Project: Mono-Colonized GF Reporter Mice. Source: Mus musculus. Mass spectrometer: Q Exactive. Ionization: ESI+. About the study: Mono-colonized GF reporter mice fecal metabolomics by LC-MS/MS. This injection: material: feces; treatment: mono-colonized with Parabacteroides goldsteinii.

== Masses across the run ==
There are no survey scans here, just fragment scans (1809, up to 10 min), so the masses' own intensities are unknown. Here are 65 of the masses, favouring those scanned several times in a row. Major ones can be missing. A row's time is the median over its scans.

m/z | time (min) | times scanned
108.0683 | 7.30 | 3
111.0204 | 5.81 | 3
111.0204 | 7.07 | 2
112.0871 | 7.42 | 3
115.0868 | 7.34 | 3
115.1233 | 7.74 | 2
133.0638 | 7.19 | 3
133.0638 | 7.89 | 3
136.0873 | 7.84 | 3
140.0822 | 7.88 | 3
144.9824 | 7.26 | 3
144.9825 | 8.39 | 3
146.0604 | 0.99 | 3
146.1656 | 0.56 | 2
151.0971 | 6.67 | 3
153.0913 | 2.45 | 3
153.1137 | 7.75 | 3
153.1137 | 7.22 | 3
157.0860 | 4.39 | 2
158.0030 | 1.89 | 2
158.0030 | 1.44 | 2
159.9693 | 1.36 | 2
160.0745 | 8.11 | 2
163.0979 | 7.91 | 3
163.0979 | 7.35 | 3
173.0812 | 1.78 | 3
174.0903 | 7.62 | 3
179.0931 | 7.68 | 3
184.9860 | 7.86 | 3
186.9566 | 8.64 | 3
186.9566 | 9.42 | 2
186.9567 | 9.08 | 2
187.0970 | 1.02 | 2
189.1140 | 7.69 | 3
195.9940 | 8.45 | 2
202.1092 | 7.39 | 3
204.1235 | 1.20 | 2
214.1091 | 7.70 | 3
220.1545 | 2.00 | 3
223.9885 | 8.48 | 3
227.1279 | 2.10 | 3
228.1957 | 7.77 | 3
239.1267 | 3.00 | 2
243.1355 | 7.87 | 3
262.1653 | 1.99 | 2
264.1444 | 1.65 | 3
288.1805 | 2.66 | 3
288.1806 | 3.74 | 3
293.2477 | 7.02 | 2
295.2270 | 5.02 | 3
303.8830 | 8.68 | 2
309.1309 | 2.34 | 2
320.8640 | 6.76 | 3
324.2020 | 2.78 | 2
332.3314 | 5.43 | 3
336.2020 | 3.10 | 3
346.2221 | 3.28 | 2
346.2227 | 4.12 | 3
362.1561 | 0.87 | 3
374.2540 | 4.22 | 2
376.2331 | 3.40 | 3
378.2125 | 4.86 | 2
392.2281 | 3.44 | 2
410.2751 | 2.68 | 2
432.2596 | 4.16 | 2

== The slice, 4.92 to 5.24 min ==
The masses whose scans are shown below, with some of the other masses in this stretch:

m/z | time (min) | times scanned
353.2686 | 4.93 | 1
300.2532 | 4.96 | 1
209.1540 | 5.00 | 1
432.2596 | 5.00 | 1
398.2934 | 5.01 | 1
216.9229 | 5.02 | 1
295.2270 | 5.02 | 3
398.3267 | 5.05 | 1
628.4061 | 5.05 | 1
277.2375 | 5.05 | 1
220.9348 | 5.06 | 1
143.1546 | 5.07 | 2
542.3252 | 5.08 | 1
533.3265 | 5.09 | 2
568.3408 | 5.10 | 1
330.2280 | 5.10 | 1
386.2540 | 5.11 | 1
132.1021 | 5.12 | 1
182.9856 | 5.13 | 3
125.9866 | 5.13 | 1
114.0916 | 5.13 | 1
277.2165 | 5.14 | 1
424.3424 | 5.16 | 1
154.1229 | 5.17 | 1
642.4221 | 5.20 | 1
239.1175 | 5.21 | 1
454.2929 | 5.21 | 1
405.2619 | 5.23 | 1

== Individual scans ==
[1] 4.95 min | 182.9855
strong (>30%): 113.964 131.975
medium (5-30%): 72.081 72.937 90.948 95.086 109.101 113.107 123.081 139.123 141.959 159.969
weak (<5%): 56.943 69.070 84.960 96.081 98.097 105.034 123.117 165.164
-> Likely inorganic or metal-containing ion.

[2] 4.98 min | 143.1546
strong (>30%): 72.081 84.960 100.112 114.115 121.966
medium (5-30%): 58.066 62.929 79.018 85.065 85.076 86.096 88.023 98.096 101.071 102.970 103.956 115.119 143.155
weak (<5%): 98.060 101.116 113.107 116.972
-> C8H19N2+; most likely C8H18N2 as [M+H]+. No structure assigned.
Annotated peaks: 143.155 precursor; 113.107 C6H13N2+ (loss of C2H6); 100.112 C6H14N+ (loss of C2H5N); 98.096 C6H12N+ (loss of C2H7N); 86.096 C5H12N+ (loss of C3H7N); 85.076 C4H9N2+ (loss of C4H10); 72.081 C4H10N+ (loss of C4H9N); 58.066 C3H8N+ (loss of C5H11N)

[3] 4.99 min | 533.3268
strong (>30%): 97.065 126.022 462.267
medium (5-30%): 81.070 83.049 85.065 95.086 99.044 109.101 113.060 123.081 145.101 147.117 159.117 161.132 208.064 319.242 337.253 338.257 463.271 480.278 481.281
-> [M+NH4]+ of C26H45NO7S; probably Taurocholic acid, CC(CCC(=O)NCCS(=O)(=O)O)C1CCC2C3C(O)CC4CC(O)CCC4(C)C3CC(O)C12C or a near isomer.
Annotated peaks: 480.278 C26H42NO5S+ (loss of 2 H2O + NH3); 462.267 C26H40NO4S+; 208.064 C7H14NO4S+; 161.132 C12H17+; 159.117 C12H15+; 147.117 C11H15+; 145.101 C11H13+; 126.022 C2H8NO3S+; 113.060 C6H9O2+; 109.101 C8H13+; 99.044 C5H7O2+; 97.065 C6H9O+; 95.086 C7H11+; 85.065 C5H9O+; 83.049 C5H7O+; 81.070 C6H9+

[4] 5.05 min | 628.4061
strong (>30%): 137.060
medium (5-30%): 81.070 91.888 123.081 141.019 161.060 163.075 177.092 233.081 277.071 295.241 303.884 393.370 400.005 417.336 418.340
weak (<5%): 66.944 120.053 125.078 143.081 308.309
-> Tentative composition C33H58NO10+.
Annotated peaks: 417.336 C27H45O3+; 277.071 C14H13O6+; 233.081 C13H13O4+; 177.092 C11H13O2+; 163.075 C10H11O2+; 161.060 C10H9O2+; 141.019 C6H5O4+; 137.060 C8H9O2+; 81.070 C6H9+

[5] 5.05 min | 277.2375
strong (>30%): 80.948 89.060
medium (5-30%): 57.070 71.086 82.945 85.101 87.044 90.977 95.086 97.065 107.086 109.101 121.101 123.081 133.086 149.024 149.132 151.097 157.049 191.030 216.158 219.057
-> Ion formula C15H33O4+; adduct and structure open.
Annotated peaks: 151.097 C6H15O4+; 149.132 C11H17+; 109.101 C8H13+; 107.086 C8H11+; 97.065 C6H9O+; 95.086 C7H11+; 87.044 C4H7O2+; 85.101 C6H13+; 71.086 C5H11+; 57.070 C4H9+

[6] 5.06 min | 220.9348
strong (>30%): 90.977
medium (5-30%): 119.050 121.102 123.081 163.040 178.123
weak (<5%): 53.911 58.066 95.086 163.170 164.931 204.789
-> Formula: undetermined. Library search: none.

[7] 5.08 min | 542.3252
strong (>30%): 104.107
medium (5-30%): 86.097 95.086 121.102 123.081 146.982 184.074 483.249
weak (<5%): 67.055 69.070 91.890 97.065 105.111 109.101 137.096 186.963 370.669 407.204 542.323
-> C26H50NNaO7P+; most likely C26H50NO7P as [M+Na]+. No structure assigned.
Annotated peaks: 542.323 precursor; 483.249 C23H41NaO7P+ (loss of C3H9N); 146.982 C2H5NaO4P+; 104.107 C5H14NO+; 95.086 C7H11+; 86.097 C5H12N+

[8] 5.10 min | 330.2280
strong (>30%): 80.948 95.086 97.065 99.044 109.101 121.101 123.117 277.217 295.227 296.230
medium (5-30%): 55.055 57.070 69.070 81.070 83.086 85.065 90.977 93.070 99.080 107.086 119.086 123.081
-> By mass alone: 123.117 C9H15+, 119.086 C9H11+, 109.101 C8H13+, 107.086 C8H11+, 99.044 C5H7O2+, 97.065 C6H9O+, 95.086 C7H11+, 93.070 C7H9+, 85.065 C5H9O+, 83.086 C6H11+, 81.070 C6H9+, 69.070 C5H9+, 57.070 C4H9+, 55.055 C4H7+. Formula: undetermined. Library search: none.

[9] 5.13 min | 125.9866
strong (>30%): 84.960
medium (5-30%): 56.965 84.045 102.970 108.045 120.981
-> Probably not a sample metabolite as such: calcium adduct ion, CaC3H4NO2+.

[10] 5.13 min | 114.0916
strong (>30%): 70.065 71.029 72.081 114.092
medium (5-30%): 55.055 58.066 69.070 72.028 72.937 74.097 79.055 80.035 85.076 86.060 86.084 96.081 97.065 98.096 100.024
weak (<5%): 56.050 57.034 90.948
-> C6H12NO+; most likely C6H11NO as [M+H]+. No structure assigned.
Candidates for C6H11NO [M+H]+, with the chance of each: 3-iminohexan-2-one, CCCC(=N)C(C)=O 0.08; 2-Acetylpyrrolidine, CC(=O)C1CCCN1 0.05; 5-iminohexan-2-one, CC(=N)CCC(C)=O 0.03; something else 0.84
Annotated peaks: 114.092 precursor; 97.065 C6H9O+ (loss of NH3); 96.081 C6H10N+ (loss of H2O); 86.060 C4H8NO+ (loss of C2H4); 79.055 C6H7+ (loss of H2O + NH3); 72.081 C4H10N+ (loss of C2H2O); 70.065 C4H8N+ (loss of C2H4O); 69.070 C5H9+ (loss of CH3NO); 58.066 C3H8N+ (loss of C3H4O); 57.034 C3H5O+ (loss of C3H7N); 55.055 C4H7+ (loss of C2H5NO)

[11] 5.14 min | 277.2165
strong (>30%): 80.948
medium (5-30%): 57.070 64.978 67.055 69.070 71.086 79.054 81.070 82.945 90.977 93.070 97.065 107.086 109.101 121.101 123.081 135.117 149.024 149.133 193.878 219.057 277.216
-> Ion formula C18H29O2+; adduct and structure open. Much of the strong signal is not assigned to this ion.

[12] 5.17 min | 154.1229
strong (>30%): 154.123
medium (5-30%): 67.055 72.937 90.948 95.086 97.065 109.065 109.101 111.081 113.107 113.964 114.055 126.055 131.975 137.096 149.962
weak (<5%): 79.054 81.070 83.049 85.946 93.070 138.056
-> Tentative composition C9H16NO+.
Annotated peaks: 154.123 precursor; 137.096 C9H13O+ (loss of NH3); 111.081 C7H11O+ (loss of C2H5N); 109.101 C8H13+ (loss of CH3NO); 109.065 C7H9O+ (loss of C2H7N); 97.065 C6H9O+ (loss of C3H7N); 95.086 C7H11+ (loss of C2H5NO); 93.070 C7H9+ (loss of C2H7NO); 83.049 C5H7O+ (loss of C4H9N); 81.070 C6H9+ (loss of C3H7NO); 79.054 C6H7+ (loss of C3H9NO); 67.055 C5H7+ (loss of C4H9NO)

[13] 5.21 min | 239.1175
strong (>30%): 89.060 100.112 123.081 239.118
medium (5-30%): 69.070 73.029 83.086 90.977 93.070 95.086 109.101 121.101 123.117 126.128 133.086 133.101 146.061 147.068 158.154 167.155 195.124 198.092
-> Tentative composition C15H15N2O+. This spectrum alone may not be enough to confirm it.

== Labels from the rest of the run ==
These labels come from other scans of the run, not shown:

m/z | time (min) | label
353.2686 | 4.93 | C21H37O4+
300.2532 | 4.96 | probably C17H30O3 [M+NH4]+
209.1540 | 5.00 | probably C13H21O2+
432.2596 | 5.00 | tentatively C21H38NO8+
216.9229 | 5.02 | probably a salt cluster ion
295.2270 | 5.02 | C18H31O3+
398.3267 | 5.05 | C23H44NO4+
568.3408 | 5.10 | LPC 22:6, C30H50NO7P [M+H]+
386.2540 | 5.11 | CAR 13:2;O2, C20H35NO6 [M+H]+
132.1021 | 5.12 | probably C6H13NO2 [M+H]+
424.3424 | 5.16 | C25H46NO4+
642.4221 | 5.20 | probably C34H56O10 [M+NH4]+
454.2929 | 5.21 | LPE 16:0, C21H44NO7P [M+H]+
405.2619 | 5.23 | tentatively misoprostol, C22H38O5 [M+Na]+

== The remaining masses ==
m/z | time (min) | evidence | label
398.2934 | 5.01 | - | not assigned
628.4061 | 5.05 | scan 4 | tentatively C33H58NO10+
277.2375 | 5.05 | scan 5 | C15H33O4+
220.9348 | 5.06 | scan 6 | not assigned
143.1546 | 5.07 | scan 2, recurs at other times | probably C8H18N2 [M+H]+ (perhaps background, or a peak's tail)
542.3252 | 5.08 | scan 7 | probably C26H50NO7P [M+Na]+
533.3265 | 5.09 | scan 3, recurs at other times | likely Taurocholic acid or an isomer, C26H45NO7S [M+NH4]+ (perhaps background, or a peak's tail)
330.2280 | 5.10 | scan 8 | not assigned
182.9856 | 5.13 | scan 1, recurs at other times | probably an inorganic or metal-containing ion (perhaps background, or a peak's tail)
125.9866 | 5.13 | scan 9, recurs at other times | probably a calcium adduct ion (perhaps background, or a peak's tail)
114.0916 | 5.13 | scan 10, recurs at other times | probably C6H11NO [M+H]+ (perhaps background, or a peak's tail)
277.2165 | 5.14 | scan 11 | probably C18H29O2+ (the spectrum may be mixed)
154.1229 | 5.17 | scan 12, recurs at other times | tentatively C9H16NO+ (perhaps background, or a peak's tail)
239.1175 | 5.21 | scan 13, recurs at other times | tentatively C15H15N2O+ (perhaps background, or a peak's tail)